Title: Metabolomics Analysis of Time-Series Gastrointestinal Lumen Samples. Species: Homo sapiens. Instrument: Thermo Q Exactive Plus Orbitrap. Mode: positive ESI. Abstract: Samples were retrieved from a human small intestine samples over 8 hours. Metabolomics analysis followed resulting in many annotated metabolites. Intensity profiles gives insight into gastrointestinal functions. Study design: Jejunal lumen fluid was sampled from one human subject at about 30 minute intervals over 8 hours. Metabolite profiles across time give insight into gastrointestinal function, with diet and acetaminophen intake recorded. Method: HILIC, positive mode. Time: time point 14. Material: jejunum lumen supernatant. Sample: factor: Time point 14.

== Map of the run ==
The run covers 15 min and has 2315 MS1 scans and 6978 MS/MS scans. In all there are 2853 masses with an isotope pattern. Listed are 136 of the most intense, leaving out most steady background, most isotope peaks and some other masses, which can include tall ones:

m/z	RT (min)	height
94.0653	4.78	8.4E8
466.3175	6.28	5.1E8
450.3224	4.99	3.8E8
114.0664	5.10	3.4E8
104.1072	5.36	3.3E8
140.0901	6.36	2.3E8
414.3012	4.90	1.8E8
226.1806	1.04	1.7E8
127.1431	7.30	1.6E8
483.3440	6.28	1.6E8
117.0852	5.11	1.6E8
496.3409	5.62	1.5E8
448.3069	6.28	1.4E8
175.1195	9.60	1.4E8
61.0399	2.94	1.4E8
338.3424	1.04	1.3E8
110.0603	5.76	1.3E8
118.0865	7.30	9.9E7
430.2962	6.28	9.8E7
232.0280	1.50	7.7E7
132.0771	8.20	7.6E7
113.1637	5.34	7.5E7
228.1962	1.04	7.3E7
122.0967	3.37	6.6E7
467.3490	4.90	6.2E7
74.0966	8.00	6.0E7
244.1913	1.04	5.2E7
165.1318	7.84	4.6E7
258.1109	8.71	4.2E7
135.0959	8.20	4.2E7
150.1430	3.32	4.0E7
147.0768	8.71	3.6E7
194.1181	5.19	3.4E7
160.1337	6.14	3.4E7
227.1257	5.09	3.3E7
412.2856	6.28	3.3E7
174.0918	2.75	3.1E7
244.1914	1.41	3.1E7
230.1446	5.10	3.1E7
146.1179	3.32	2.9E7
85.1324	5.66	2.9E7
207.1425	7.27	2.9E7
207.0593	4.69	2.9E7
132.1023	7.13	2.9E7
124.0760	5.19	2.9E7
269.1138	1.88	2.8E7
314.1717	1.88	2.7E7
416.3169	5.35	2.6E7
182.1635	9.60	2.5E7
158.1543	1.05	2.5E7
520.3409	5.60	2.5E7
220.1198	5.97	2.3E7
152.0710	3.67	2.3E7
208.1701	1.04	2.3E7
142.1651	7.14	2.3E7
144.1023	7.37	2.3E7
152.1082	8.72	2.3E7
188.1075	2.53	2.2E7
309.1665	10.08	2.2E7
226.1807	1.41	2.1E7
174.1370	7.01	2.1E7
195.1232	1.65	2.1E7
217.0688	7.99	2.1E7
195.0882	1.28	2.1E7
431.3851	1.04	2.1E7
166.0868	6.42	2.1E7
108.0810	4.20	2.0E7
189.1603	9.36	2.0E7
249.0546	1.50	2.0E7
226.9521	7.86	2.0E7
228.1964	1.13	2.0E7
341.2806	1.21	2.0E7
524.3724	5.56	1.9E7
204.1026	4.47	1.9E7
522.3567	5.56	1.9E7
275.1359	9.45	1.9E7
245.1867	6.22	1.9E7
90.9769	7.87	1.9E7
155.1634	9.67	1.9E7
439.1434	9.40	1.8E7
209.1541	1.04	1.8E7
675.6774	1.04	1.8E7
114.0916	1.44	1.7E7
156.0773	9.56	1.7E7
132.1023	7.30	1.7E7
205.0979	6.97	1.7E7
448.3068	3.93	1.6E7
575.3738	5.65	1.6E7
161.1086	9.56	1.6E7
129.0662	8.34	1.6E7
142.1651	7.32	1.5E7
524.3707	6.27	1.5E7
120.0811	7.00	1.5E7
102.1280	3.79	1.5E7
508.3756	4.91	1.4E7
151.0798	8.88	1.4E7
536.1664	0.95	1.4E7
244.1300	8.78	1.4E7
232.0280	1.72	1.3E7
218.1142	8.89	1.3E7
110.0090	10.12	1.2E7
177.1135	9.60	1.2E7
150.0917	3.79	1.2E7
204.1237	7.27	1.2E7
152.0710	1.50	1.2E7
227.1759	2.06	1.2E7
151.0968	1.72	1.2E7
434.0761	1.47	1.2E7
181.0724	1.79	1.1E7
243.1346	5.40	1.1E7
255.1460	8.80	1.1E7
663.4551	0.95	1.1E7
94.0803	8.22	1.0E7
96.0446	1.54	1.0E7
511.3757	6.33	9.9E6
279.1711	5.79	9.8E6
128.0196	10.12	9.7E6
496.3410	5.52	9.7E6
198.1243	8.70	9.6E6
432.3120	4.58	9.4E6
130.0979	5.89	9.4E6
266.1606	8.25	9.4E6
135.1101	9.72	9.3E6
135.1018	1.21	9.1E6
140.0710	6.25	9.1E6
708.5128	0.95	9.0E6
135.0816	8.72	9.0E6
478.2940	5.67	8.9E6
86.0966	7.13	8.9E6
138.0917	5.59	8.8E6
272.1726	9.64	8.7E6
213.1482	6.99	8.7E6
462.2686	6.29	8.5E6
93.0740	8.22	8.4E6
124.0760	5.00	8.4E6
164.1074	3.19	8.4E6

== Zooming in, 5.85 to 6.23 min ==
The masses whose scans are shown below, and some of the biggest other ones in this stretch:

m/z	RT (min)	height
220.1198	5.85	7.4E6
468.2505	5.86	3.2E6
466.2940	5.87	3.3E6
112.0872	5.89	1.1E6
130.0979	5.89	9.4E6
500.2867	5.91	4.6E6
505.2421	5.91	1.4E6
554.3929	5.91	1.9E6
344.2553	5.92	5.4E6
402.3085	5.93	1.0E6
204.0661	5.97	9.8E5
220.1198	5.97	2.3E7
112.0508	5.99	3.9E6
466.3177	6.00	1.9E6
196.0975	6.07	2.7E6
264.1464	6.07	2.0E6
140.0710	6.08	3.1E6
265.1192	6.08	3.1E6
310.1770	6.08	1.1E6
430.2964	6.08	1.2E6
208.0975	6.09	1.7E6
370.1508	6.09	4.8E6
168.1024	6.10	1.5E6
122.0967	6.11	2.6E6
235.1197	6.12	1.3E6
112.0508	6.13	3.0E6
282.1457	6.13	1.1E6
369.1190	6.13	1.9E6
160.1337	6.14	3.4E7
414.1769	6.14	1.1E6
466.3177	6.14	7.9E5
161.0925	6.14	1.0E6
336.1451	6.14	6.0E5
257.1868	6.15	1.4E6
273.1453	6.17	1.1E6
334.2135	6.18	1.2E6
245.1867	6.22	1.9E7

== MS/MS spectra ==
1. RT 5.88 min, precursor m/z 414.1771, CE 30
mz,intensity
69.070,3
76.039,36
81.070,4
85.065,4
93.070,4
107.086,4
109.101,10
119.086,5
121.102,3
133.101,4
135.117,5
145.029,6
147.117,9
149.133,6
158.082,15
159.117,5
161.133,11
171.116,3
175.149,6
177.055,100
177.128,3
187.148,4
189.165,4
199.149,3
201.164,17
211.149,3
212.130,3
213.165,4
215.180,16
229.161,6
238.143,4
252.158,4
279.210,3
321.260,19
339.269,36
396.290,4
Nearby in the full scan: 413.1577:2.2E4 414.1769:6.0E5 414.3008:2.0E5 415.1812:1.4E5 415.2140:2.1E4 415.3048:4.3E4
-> Best ion formula, uncertain: C19H28NO9+. This scan alone may not settle the call. Estimated probability 0.78.
Peak assignments: 85.065 C5H9O+; 107.086 C8H11+; 109.101 C8H13+; 119.086 C9H11+; 135.117 C10H15+; 145.029 C9H5O2+; 147.117 C11H15+; 149.133 C11H17+; 158.082 C7H12NO3+; 159.117 C12H15+; 161.133 C12H17+; 175.149 C13H19+; 177.055 C10H9O3+; 187.148 C14H19+; 189.165 C14H21+; 201.164 C15H21+; 215.180 C16H23+

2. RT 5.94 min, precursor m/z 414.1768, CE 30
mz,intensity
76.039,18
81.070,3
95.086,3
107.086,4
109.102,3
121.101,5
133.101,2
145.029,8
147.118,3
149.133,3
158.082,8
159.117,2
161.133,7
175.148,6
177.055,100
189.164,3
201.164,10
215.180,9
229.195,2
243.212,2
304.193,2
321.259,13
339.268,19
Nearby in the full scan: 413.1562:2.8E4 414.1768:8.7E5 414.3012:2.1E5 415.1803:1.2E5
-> Best ion formula, uncertain: C19H28NO9+. This scan alone may not settle the call. Estimated probability 0.78.
Peak assignments: 107.086 C8H11+; 121.101 C9H13+; 145.029 C9H5O2+; 158.082 C7H12NO3+; 161.133 C12H17+; 175.148 C13H19+; 177.055 C10H9O3+; 201.164 C15H21+; 215.180 C16H23+

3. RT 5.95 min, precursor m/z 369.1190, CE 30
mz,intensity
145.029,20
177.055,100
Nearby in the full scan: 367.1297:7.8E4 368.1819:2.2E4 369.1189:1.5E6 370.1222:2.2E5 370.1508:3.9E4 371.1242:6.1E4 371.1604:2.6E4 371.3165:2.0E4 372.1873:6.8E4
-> Likely 3-O-Feruloylquinic acid, COc1cc(C=CC(=O)OC2CC(O)(C(=O)O)CC(O)C2O)ccc1O or a close isomer (C17H20O9, [M+H]+). Estimated probability 0.81.
Possible structures for C17H20O9 [M+H]+ (probability): 0.32 3-O-Feruloylquinic acid, COc1cc(C=CC(=O)OC2CC(O)(C(=O)O)CC(O)C2O)ccc1O; 0.27 Methyl chlorogenate, COC(=O)C1(O)CC(O)C(O)C(OC(=O)C=Cc2ccc(O)c(O)c2)C1; 0.17 4-Feruloylquinic acid, COc1cc(C=CC(=O)OC2C(O)CC(O)(C(=O)O)CC2O)ccc1O; 0.03 COC(=O)C1OCC(OC(=O)C=Cc2ccc(O)c(OC)c2)C(O)C1O; 0.21 something else
Peak assignments: 145.029 C9H5O2+; 177.055 C10H9O3+

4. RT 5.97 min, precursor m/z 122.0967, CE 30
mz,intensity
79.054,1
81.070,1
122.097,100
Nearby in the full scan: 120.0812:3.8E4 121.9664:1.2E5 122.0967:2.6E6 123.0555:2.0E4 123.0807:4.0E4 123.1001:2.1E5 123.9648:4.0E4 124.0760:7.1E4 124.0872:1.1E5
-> The ion is C8H12N+. This scan alone may not settle the call. Estimated probability 0.98.
Peak assignments: 79.054 C6H7+ (loss of C2H5N); 81.070 C6H9+ (loss of C2H3N); 122.097 precursor

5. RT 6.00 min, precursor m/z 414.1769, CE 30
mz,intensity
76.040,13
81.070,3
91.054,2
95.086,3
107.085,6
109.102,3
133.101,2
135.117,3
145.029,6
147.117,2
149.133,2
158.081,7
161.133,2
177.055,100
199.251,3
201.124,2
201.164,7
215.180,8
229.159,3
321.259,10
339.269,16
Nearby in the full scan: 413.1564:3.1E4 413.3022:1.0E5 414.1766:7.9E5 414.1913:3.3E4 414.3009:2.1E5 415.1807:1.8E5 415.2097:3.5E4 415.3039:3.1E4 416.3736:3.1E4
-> Best ion formula, uncertain: C19H28NO9+. This scan alone may not settle the call. Estimated probability 0.78.
Peak assignments: 107.085 C8H11+; 145.029 C9H5O2+; 158.081 C7H12NO3+; 177.055 C10H9O3+; 201.164 C15H21+; 215.180 C16H23+

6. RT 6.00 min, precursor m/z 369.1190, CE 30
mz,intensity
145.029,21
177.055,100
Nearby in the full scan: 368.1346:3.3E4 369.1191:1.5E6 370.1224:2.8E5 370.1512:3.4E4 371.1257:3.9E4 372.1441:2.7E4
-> Likely 3-O-Feruloylquinic acid, COc1cc(C=CC(=O)OC2CC(O)(C(=O)O)CC(O)C2O)ccc1O or a close isomer (C17H20O9, [M+H]+). Estimated probability 0.81.
Possible structures for C17H20O9 [M+H]+ (probability): 0.32 3-O-Feruloylquinic acid, COc1cc(C=CC(=O)OC2CC(O)(C(=O)O)CC(O)C2O)ccc1O; 0.27 Methyl chlorogenate, COC(=O)C1(O)CC(O)C(O)C(OC(=O)C=Cc2ccc(O)c(O)c2)C1; 0.17 4-Feruloylquinic acid, COc1cc(C=CC(=O)OC2C(O)CC(O)(C(=O)O)CC2O)ccc1O; 0.03 COC(=O)C1OCC(OC(=O)C=Cc2ccc(O)c(OC)c2)C(O)C1O; 0.21 something else
Peak assignments: 145.029 C9H5O2+; 177.055 C10H9O3+

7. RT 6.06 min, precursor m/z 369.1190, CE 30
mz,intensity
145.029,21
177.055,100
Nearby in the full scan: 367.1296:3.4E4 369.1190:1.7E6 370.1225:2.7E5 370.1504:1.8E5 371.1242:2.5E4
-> Likely 3-O-Feruloylquinic acid, COc1cc(C=CC(=O)OC2CC(O)(C(=O)O)CC(O)C2O)ccc1O or a close isomer (C17H20O9, [M+H]+). Estimated probability 0.81.
Possible structures for C17H20O9 [M+H]+ (probability): 0.32 3-O-Feruloylquinic acid, COc1cc(C=CC(=O)OC2CC(O)(C(=O)O)CC(O)C2O)ccc1O; 0.27 Methyl chlorogenate, COC(=O)C1(O)CC(O)C(O)C(OC(=O)C=Cc2ccc(O)c(O)c2)C1; 0.17 4-Feruloylquinic acid, COc1cc(C=CC(=O)OC2C(O)CC(O)(C(=O)O)CC2O)ccc1O; 0.03 COC(=O)C1OCC(OC(=O)C=Cc2ccc(O)c(OC)c2)C(O)C1O; 0.21 something else
Peak assignments: 145.029 C9H5O2+; 177.055 C10H9O3+

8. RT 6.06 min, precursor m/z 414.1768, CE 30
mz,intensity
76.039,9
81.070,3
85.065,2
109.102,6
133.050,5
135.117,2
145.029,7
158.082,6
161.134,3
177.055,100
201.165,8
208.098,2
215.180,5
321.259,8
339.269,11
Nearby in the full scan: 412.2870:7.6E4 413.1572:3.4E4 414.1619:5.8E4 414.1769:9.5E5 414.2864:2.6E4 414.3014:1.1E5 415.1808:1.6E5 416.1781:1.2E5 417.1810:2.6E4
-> Best ion formula, uncertain: C19H28NO9+. Estimated probability 0.79.
Peak assignments: 109.102 C8H13+; 133.050 C5H9O4+; 145.029 C9H5O2+; 158.082 C7H12NO3+; 177.055 C10H9O3+; 201.165 C15H21+; 215.180 C16H23+

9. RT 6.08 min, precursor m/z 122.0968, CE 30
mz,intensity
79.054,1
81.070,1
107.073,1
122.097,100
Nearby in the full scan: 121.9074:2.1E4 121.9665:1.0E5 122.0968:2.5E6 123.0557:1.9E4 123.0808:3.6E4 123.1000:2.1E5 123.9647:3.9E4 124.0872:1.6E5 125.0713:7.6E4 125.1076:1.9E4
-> The ion is C8H12N+. Estimated probability 1.00.
Peak assignments: 79.054 C6H7+ (loss of C2H5N); 81.070 C6H9+ (loss of C2H3N); 107.073 C7H9N+•; 122.097 precursor

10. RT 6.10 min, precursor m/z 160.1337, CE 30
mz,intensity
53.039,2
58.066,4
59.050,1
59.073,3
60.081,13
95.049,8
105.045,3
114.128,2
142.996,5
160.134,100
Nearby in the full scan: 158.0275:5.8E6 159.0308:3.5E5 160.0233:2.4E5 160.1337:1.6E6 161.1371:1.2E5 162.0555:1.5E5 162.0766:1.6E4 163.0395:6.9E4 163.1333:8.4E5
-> The ion is C8H18NO2+. Estimated probability 1.00.
Peak assignments: 53.039 C4H5+; 58.066 C3H8N+; 59.050 C3H7O+; 60.081 C3H10N+; 114.128 C7H16N+ (loss of CH2O2); 160.134 precursor

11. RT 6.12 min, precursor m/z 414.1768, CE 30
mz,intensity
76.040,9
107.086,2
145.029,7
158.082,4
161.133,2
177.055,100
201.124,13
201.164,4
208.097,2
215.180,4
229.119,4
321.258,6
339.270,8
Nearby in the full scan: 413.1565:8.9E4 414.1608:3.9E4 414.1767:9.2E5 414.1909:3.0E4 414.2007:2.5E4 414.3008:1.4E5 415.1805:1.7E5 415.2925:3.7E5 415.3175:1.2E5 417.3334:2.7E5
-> Best ion formula, uncertain: C19H28NO9+. Estimated probability 0.79.
Peak assignments: 145.029 C9H5O2+; 177.055 C10H9O3+; 201.164 C15H21+; 215.180 C16H23+

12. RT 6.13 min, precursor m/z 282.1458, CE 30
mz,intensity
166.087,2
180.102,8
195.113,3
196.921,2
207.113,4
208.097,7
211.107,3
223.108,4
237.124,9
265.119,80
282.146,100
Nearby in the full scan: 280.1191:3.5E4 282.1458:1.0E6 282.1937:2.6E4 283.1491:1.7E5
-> The ion is C13H20N3O4+. Estimated probability 0.99.
Peak assignments: 180.102 C10H14NO2+; 207.113 C11H15N2O2+ (loss of C2H5NO2); 208.097 C11H14NO3+ (loss of C2H6N2O); 211.107 C10H15N2O3+ (loss of C3H5NO); 223.108 C11H15N2O3+ (loss of C2H5NO); 237.124 C12H17N2O3+ (loss of CH3NO); 265.119 C13H17N2O4+ (loss of NH3); 282.146 precursor

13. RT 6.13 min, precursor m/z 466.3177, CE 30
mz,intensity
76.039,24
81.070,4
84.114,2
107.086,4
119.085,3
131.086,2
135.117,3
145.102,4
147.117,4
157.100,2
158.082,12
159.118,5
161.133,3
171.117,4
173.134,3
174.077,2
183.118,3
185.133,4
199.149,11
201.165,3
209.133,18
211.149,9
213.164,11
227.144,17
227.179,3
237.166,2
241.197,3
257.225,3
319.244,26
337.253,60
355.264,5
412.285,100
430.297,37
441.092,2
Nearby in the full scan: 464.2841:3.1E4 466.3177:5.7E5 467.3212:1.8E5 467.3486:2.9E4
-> Neutral formula C26H43NO6 ([M+H]+); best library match glycocholic acid, SMILES CC(CCC(=O)NCC(=O)O)C1CCC2C3C(O)CC4CC(O)CCC4(C)C3CC(O)C12C. Belongs to Lipids and lipid-like molecules / Steroids and steroid derivatives.
Peak assignments: 76.039 C2H6NO2+; 158.082 C7H12NO3+ (*C(C)CCC(=O)NCC(=O)O); 159.118 C12H15+; 199.149 C15H19+; 209.133 C16H17+; 213.164 C16H21+; 227.144 C16H19O+; 227.179 C17H23+; 241.197 C18H25+; 337.253 C24H33O+; 412.285 C26H38NO3+ (loss of 3 H2O); 430.297 C26H40NO4+ (loss of 2 H2O)

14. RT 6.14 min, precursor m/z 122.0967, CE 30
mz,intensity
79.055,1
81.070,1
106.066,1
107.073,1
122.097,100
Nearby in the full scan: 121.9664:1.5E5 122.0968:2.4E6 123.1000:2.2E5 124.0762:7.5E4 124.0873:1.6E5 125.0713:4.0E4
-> The ion is C8H12N+. Estimated probability 1.00.
Peak assignments: 79.055 C6H7+ (loss of C2H5N); 81.070 C6H9+ (loss of C2H3N); 106.066 C7H8N+ (loss of CH4); 107.073 C7H9N+•; 122.097 precursor

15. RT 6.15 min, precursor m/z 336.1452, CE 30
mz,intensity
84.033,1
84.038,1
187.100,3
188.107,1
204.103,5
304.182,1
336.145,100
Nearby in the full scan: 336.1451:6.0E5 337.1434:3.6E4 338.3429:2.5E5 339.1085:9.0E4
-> Mass differences fit C5H8O4 to 204.103. Formula candidates: C17H22NO6+, score 0.68. If C17H22NO6+: fragments: 204.103 C12H14NO2+, 188.107 C12H14NO+. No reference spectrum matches.

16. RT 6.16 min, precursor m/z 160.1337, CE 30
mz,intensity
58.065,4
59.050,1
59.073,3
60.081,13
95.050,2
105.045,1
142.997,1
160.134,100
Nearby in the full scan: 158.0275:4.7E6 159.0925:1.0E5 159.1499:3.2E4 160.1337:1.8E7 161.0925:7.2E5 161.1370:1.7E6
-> The ion is C8H18NO2+. Estimated probability 1.00.
Peak assignments: 58.065 C3H8N+; 59.050 C3H7O+; 60.081 C3H10N+; 160.134 precursor

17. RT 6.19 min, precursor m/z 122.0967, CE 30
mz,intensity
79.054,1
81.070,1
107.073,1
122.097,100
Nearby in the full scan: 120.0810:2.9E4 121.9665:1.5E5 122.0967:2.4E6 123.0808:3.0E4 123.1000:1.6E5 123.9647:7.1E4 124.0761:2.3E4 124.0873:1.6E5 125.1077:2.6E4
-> The ion is C8H12N+. Estimated probability 1.00.
Peak assignments: 79.054 C6H7+ (loss of C2H5N); 81.070 C6H9+ (loss of C2H3N); 107.073 C7H9N+•; 122.097 precursor

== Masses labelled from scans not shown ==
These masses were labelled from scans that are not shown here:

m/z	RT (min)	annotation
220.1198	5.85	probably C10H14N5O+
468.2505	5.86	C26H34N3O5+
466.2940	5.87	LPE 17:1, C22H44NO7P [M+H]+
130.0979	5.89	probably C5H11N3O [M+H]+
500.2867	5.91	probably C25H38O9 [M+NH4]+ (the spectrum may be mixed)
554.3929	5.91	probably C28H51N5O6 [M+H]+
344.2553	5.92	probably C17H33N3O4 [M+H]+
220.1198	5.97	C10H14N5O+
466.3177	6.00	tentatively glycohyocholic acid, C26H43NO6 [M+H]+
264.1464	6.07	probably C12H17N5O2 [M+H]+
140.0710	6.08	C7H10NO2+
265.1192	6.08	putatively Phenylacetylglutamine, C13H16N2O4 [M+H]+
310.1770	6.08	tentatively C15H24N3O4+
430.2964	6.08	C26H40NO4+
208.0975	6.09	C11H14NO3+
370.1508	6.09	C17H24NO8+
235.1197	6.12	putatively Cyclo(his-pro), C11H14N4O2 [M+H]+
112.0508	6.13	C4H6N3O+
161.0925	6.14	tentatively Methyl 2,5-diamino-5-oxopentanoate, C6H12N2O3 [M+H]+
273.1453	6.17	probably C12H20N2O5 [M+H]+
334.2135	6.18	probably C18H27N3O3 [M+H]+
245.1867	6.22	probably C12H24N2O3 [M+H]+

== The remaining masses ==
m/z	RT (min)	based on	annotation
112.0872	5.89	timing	probably [M+H-H2O]+ of the molecule that gives 130.0979 (C5H11N3O)
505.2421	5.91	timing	probably [M+Na]+ of the molecule that gives 500.2867 (C25H38O9)
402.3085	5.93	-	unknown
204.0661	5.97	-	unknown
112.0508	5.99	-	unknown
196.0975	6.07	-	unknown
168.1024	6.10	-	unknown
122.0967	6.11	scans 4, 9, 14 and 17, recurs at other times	probably C8H12N+ (perhaps background, or a peak's tail)
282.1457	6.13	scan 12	C13H20N3O4+
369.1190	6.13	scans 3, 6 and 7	likely 3-O-Feruloylquinic acid or an isomer, C17H20O9 [M+H]+
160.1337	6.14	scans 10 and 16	C8H18NO2+
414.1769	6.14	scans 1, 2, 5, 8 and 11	tentatively C19H28NO9+
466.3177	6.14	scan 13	putatively glycocholic acid, C26H43NO6 [M+H]+
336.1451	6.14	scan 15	unknown
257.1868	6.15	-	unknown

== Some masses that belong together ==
- At 5.89 min, 2 masses probably come from one molecule, C5H11N3O: 130.0979 [M+H]+ and 112.0872 [M+H-H2O]+.
- At 5.91 min, 2 masses probably come from one molecule, C25H38O9: 500.2867 [M+NH4]+ and 505.2421 [M+Na]+.